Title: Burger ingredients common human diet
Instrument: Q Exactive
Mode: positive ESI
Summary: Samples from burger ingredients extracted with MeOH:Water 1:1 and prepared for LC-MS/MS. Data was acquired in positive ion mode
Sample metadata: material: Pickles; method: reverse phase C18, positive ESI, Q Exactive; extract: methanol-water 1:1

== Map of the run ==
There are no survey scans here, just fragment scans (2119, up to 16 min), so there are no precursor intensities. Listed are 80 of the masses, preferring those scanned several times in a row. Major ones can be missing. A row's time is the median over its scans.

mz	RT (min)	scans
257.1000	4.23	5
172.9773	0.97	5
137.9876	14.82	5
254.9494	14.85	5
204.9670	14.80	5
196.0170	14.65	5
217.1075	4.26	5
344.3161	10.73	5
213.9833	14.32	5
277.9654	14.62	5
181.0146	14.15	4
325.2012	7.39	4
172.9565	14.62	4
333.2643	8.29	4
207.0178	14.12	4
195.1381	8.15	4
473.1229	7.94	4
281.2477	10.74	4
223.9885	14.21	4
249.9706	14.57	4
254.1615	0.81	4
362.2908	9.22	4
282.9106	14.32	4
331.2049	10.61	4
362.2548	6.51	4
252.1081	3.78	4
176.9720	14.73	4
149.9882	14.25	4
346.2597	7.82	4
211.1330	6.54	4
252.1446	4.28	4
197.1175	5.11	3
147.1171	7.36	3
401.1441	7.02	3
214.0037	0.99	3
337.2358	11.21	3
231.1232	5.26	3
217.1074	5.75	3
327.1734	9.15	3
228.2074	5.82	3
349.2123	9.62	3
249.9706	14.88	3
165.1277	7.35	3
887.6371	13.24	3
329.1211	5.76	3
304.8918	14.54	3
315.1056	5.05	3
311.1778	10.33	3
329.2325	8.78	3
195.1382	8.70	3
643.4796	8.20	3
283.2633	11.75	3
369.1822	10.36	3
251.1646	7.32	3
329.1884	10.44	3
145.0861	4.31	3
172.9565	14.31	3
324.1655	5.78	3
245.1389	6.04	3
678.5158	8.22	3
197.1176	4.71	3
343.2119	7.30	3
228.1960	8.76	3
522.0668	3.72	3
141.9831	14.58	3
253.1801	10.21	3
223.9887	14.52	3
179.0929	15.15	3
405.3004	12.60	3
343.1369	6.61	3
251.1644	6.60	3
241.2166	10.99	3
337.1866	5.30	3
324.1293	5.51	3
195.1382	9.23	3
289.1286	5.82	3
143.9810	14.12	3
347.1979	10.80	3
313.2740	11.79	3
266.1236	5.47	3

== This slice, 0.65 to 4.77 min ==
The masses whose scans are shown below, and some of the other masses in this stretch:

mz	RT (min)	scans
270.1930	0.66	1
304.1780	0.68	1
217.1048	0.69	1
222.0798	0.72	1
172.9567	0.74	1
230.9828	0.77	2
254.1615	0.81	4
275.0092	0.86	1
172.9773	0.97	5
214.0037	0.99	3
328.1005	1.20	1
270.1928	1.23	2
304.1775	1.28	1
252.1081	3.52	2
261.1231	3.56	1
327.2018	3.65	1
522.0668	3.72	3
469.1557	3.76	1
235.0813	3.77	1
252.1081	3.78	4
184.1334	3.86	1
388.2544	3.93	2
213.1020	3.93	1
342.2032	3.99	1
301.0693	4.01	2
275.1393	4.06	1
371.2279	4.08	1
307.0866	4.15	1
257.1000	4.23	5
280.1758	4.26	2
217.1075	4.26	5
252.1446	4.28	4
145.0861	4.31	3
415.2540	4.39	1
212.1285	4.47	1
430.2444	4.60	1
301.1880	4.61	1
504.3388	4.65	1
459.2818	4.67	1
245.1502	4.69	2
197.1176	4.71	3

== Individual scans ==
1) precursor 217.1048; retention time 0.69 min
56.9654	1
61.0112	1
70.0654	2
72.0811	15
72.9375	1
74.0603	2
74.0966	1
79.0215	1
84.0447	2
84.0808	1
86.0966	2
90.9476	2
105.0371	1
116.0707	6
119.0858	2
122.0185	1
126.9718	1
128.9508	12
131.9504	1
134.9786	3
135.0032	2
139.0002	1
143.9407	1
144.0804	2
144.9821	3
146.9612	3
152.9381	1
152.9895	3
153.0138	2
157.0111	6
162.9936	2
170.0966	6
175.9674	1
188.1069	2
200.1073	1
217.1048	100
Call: By mass alone: 119.0858 C9H11+, 86.0966 C5H12N+, 84.0808 C5H10N+, 84.0447 C4H6NO+, 74.0966 C4H12N+, 74.0603 C3H8NO+, 72.0811 C4H10N+, 70.0654 C4H8N+.

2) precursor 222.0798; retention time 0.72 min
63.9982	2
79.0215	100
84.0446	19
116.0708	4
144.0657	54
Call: Ion formula probably C8H16NO4S+.
Peaks: 144.0657 C6H10NO3+ loss of C2H6OS; 84.0446 C4H6NO+; 79.0215 C2H7OS+

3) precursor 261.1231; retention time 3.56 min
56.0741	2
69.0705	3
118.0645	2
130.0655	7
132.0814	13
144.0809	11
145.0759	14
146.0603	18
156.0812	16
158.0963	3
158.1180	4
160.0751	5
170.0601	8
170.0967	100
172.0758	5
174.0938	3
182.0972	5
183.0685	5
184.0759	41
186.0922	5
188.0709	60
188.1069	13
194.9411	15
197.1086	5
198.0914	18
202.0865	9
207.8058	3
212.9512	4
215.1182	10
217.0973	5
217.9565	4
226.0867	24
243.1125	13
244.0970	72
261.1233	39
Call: Best formula C14H16N2O3 as [M+H]+; not identified further.
Peaks: 261.1233 precursor; 244.0970 C14H14NO3+ loss of NH3; 243.1125 C14H15N2O2+ loss of H2O; 226.0867 C14H12NO2+ loss of H2O + NH3; 217.0973 C12H13N2O2+ loss of C2H4O; 215.1182 C13H15N2O+ loss of CH2O2; 202.0865 C12H12NO2+ loss of C2H5NO; 198.0914 C13H12NO+ loss of CH5NO2; 197.1086 C13H13N2+ loss of CH2O2 + H2O; 188.1069 C12H14NO+ loss of C2H3NO2; 188.0709 C11H10NO2+ loss of C3H7NO; 186.0922 C12H12NO+ loss of C2H5NO2; 184.0759 C12H10NO+ loss of C2H7NO2; 182.0972 C13H12N+ loss of CH5NO3; 172.0758 C11H10NO+ loss of C3H7NO2; 170.0967 C12H12N+ loss of C2H5NO3; 170.0601 C11H8NO+ loss of C3H9NO2; 160.0751 C10H10NO+; 156.0812 C11H10N+; 146.0603 C9H8NO+; 145.0759 C9H9N2+; 144.0809 C10H10N+; 132.0814 C9H10N+; 130.0655 C9H8N+

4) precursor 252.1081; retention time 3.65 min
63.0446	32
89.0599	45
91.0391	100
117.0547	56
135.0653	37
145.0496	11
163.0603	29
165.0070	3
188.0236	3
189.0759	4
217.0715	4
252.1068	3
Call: Ion formula C9H18NO7+; adduct and structure open. Likely class: Carboxylic acids and derivatives.
Peaks: 252.1068 precursor; 163.0603 C6H11O5+ loss of C3H7NO2; 145.0496 C6H9O4+; 135.0653 C5H11O4+; 117.0547 C5H9O3+; 91.0391 C3H7O3+; 89.0599 C4H9O2+; 63.0446 C2H7O2+

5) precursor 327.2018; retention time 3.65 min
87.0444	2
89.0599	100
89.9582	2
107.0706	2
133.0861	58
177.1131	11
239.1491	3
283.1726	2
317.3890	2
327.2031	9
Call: heptaethylene glycol, OCCOCCOCCOCCOCCOCCOCCO; C14H30O8, [M+H]+. No standard was run.
Peaks: 327.2031 precursor; 177.1131 C8H17O4+; 89.0599 C4H9O2+
Structure candidates for C14H30O8 [M+H]+, most likely first: heptaethylene glycol, OCCOCCOCCOCCOCCOCCOCCO (0.98); not listed (0.02)

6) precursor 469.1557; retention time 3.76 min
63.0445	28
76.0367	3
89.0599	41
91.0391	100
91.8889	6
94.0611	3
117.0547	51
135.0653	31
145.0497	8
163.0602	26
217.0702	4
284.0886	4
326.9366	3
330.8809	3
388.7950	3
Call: Ion formula probably C18H29O14+.
Peaks: 163.0602 C6H11O5+; 145.0497 C6H9O4+; 135.0653 C5H11O4+; 117.0547 C5H9O3+; 91.0391 C3H7O3+; 89.0599 C4H9O2+; 63.0445 C2H7O2+

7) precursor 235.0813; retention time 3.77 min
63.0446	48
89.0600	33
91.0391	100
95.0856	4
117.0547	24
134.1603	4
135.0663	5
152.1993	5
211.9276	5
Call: Likely formula C9H14O7 ([M+H]+, ion C9H15O7+).
Peaks: 135.0663 C5H11O4+; 117.0547 C5H9O3+; 95.0856 C7H11+; 91.0391 C3H7O3+; 89.0600 C4H9O2+; 63.0446 C2H7O2+
Structure candidates for C9H14O7 [M+H]+, most likely first: 2-[2-(2-hydroxypropanoyloxy)propanoyloxy]propanoic acid, CC(O)C(=O)OC(C)C(=O)OC(C)C(=O)O (0.38); CC(O)C(=O)OC(=O)C(C)OC(=O)C(C)O (0.05); COC(=O)COC(=O)C(C)OC(=O)C(C)O (0.04); not listed (0.53)

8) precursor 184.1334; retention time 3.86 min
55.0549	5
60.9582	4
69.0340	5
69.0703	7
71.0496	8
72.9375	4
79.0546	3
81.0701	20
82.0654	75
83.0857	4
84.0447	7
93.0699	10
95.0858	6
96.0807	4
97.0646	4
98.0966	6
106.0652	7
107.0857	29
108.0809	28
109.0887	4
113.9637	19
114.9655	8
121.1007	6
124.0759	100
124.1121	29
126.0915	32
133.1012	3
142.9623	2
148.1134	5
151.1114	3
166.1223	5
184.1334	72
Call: Ion formula C10H18NO2+; adduct and structure open.
Peaks: 184.1334 precursor; 166.1223 C10H16NO+ loss of H2O; 126.0915 C7H12NO+ loss of C3H6O; 124.1121 C8H14N+ loss of C2H4O2; 124.0759 C7H10NO+ loss of C3H8O; 108.0809 C7H10N+ loss of C3H8O2; 107.0857 C8H11+ loss of C2H7NO2; 106.0652 C7H8N+; 98.0966 C6H12N+ loss of C4H6O2; 96.0807 C6H10N+ loss of C4H8O2; 95.0858 C7H11+ loss of C3H7NO2; 93.0699 C7H9+ loss of C3H9NO2; 84.0447 C4H6NO+; 82.0654 C5H8N+; 81.0701 C6H9+; 71.0496 C4H7O+; 69.0703 C5H9+; 69.0340 C4H5O+; 55.0549 C4H7+

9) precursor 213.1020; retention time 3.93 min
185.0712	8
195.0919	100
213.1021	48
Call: Likely formula C13H12N2O ([M+H]+, ion C13H13N2O+).
Peaks: 213.1021 precursor; 195.0919 C13H11N2+ loss of H2O; 185.0712 C11H9N2O+ loss of C2H4
Structure candidates for C13H12N2O [M+H]+, most likely first: Cordysinin C, CC(O)c1nccc2c1[nH]c1ccccc12 (0.14); 2-(9H-beta-Carbolin-1-yl)ethanol, OCCc1nccc2c1[nH]c1ccccc12 (0.06); 1-(1H-perimidin-2-yl)ethanol, CC(O)C1=Nc2cccc3cccc(c23)N1 (0.04); 1-(9H-pyrido[3,4-b]indol-3-yl)ethanol, CC(O)c1cc2c(cn1)[nH]c1ccccc12 (0.03); not listed (0.73)

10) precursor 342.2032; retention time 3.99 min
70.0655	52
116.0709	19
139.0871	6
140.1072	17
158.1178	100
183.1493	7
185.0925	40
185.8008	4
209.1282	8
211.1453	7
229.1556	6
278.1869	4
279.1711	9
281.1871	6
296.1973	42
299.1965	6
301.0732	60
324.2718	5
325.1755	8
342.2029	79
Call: Ion formula C16H28N3O5+; adduct and structure open.
Peaks: 342.2029 precursor; 325.1755 C16H25N2O5+ loss of NH3; 299.1965 C15H27N2O4+ loss of HNCO; 296.1973 C15H26N3O3+ loss of CH2O2; 281.1871 C15H25N2O3+ loss of CH3NO2; 279.1711 C15H23N2O3+ loss of CH5NO2; 278.1869 C15H24N3O2+ loss of CH2O2 + H2O; 229.1556 C11H21N2O3+; 211.1453 C11H19N2O2+; 209.1282 C11H17N2O2+; 185.0925 C8H13N2O3+; 183.1493 C10H19N2O+; 158.1178 C8H16NO2+; 140.1072 C8H14NO+; 139.0871 C7H11N2O+; 116.0709 C5H10NO2+; 70.0655 C4H8N+

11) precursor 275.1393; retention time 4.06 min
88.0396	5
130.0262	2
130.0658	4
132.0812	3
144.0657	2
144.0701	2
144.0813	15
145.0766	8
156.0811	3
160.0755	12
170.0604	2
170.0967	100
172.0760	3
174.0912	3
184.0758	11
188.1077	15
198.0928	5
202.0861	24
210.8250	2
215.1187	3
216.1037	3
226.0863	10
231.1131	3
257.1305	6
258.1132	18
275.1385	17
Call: Likely formula C15H18N2O3 ([M+H]+, ion C15H19N2O3+).
Peaks: 275.1385 precursor; 258.1132 C15H16NO3+ loss of NH3; 226.0863 C14H12NO2+; 202.0861 C12H12NO2+ loss of C3H7NO; 188.1077 C12H14NO+ loss of C3H5NO2; 184.0758 C12H10NO+ loss of C3H9NO2; 170.0967 C12H12N+; 160.0755 C10H10NO+; 145.0766 C9H9N2+; 144.0813 C10H10N+; 88.0396 C3H6NO2+
Structure candidates for C15H18N2O3 [M+H]+, most likely first: COC(=O)C1Cc2c([nH]c3ccccc23)C(C(C)O)N1 (in silico) (0.12); not listed (0.88)

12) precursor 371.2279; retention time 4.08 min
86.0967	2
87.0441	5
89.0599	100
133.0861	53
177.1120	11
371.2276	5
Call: Octaethylene glycol, OCCOCCOCCOCCOCCOCCOCCOCCO; C16H34O9, [M+H]+. No standard was run.
Peaks: 371.2276 precursor; 177.1120 C8H17O4+; 89.0599 C4H9O2+; 87.0441 C4H7O2+
Structure candidates for C16H34O9 [M+H]+, most likely first: Octaethylene glycol, OCCOCCOCCOCCOCCOCCOCCOCCO (0.92); not listed (0.08)

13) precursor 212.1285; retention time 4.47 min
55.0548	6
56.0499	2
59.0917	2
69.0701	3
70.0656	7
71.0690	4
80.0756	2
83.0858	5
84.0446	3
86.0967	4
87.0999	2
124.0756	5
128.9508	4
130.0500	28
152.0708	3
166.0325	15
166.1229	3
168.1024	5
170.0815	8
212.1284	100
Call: Ion formula C11H18NO3+; adduct and structure open.
Peaks: 212.1284 precursor; 170.0815 C8H12NO3+ loss of C3H6; 168.1024 C9H14NO2+ loss of C2H4O; 166.1229 C10H16NO+ loss of CH2O2; 152.0708 C8H10NO2+ loss of C3H8O; 130.0500 C5H8NO3+ loss of C6H10; 124.0756 C7H10NO+ loss of C4H8O2; 86.0967 C5H12N+; 84.0446 C4H6NO+; 83.0858 C6H11+; 70.0656 C4H8N+; 69.0701 C5H9+; 56.0499 C3H6N+; 55.0548 C4H7+

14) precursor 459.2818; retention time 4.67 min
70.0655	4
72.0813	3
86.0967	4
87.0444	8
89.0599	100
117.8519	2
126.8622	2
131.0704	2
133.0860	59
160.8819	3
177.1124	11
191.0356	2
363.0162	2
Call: decaethylene glycol, OCCOCCOCCOCCOCCOCCOCCOCCOCCOCCO; C20H42O11, [M+H]+. No standard was run.
Peaks: 177.1124 C8H17O4+; 89.0599 C4H9O2+; 87.0444 C4H7O2+
Structure candidates for C20H42O11 [M+H]+, most likely first: decaethylene glycol, OCCOCCOCCOCCOCCOCCOCCOCCOCCOCCO (0.91); not listed (0.09)

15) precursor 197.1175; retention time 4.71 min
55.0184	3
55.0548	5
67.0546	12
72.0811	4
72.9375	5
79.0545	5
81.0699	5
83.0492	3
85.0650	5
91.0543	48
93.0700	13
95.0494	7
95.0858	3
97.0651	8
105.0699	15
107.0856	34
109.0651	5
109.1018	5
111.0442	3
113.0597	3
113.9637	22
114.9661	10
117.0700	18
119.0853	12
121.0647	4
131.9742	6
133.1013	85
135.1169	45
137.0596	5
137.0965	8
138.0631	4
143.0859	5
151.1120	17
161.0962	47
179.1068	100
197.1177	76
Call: Likely Loliolide, CC1(C)CC(O)CC2(C)OC(=O)C=C12 (C11H16O3, [M+H]+).
Peaks: 197.1177 precursor; 179.1068 C11H15O2+ loss of H2O; 161.0962 C11H13O+ loss of 2 H2O; 151.1120 C10H15O+ loss of CH2O2; 143.0859 C11H11+ loss of 3 H2O; 137.0965 C9H13O+ loss of C2H4O2; 137.0596 C8H9O2+ loss of C3H8O; 121.0647 C8H9O+ loss of C3H8O2; 119.0853 C9H11+ loss of C2H6O3; 117.0700 C9H9+; 109.1018 C8H13+ loss of C3H4O3; 109.0651 C7H9O+ loss of C4H8O2; 107.0856 C8H11+ loss of C3H6O3; 105.0699 C8H9+ loss of C3H8O3; 97.0651 C6H9O+; 95.0494 C6H7O+; 93.0700 C7H9+; 91.0543 C7H7+; 85.0650 C5H9O+; 81.0699 C6H9+; 79.0545 C6H7+; 67.0546 C5H7+; 55.0548 C4H7+
Structure candidates for C11H16O3 [M+H]+, most likely first: Loliolide, CC1(C)CC(O)CC2(C)OC(=O)C=C12 (0.82); not listed (0.18)

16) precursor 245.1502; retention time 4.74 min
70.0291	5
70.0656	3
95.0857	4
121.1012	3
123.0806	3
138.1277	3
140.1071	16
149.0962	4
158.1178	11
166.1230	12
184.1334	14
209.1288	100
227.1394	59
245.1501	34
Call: Likely formula C11H20N2O4 ([M+H]+, ion C11H21N2O4+).
Peaks: 245.1501 precursor; 227.1394 C11H19N2O3+ loss of H2O; 209.1288 C11H17N2O2+ loss of 2 H2O; 184.1334 C10H18NO2+ loss of CH3NO2; 166.1230 C10H16NO+ loss of CH5NO3; 158.1178 C8H16NO2+ loss of C3H5NO2; 140.1071 C8H14NO+; 70.0291 C3H4NO+

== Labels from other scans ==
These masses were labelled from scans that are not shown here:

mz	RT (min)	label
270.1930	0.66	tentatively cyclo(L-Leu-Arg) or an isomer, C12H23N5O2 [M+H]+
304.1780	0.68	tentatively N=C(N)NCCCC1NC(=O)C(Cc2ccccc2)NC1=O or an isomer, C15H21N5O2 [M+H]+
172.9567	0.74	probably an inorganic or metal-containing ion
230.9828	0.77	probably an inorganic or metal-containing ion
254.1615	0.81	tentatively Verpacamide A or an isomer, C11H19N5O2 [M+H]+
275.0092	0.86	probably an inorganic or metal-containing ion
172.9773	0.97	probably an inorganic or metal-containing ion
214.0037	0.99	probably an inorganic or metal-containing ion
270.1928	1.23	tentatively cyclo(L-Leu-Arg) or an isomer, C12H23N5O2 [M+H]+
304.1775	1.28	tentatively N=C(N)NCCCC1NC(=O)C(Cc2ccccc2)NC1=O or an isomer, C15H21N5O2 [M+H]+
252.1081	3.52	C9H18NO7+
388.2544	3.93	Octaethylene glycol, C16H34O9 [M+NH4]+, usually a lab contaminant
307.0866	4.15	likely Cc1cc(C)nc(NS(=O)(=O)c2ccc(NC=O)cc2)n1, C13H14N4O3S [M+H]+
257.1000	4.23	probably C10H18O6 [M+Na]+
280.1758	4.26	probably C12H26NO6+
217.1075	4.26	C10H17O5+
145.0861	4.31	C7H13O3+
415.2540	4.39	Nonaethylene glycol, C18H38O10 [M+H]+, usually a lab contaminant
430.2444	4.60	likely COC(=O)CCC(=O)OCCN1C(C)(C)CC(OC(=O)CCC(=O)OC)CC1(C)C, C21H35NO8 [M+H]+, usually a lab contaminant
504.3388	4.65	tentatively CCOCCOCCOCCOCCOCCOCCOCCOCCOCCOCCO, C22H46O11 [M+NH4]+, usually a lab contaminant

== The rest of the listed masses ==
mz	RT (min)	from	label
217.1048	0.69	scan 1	no label
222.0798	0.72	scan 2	tentatively C8H16NO4S+
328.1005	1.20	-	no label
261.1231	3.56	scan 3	probably C14H16N2O3 [M+H]+
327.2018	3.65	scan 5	heptaethylene glycol, C14H30O8 [M+H]+, usually a lab contaminant
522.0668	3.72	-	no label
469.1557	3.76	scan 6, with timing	probably [2M+H]+ of the molecule that gives 235.0813 (C9H14O7)
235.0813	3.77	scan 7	probably C9H14O7 [M+H]+
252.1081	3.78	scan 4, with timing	probably [M+NH4]+ of the molecule that gives 235.0813 (C9H14O7)
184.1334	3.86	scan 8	C10H18NO2+
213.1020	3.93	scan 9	probably C13H12N2O [M+H]+
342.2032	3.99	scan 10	C16H28N3O5+
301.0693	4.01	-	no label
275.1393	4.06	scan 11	probably C15H18N2O3 [M+H]+
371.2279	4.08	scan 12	Octaethylene glycol, C16H34O9 [M+H]+, usually a lab contaminant
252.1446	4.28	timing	probably [M+NH4]+ of the molecule that gives 257.1000 (C10H18O6)
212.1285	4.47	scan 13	C11H18NO3+
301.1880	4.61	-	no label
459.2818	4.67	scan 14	decaethylene glycol, C20H42O11 [M+H]+, usually a lab contaminant
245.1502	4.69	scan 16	probably C11H20N2O4 [M+H]+
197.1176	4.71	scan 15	likely Loliolide, C11H16O3 [M+H]+

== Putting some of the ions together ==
- At 3.77 min, 3 masses probably come from one molecule, C9H14O7: 235.0813 [M+H]+, 252.1081 [M+NH4]+ and 469.1557 [2M+H]+.
- At 4.23 min, 2 masses probably come from one molecule, C10H18O6: 257.1000 [M+Na]+ and 252.1446 [M+NH4]+.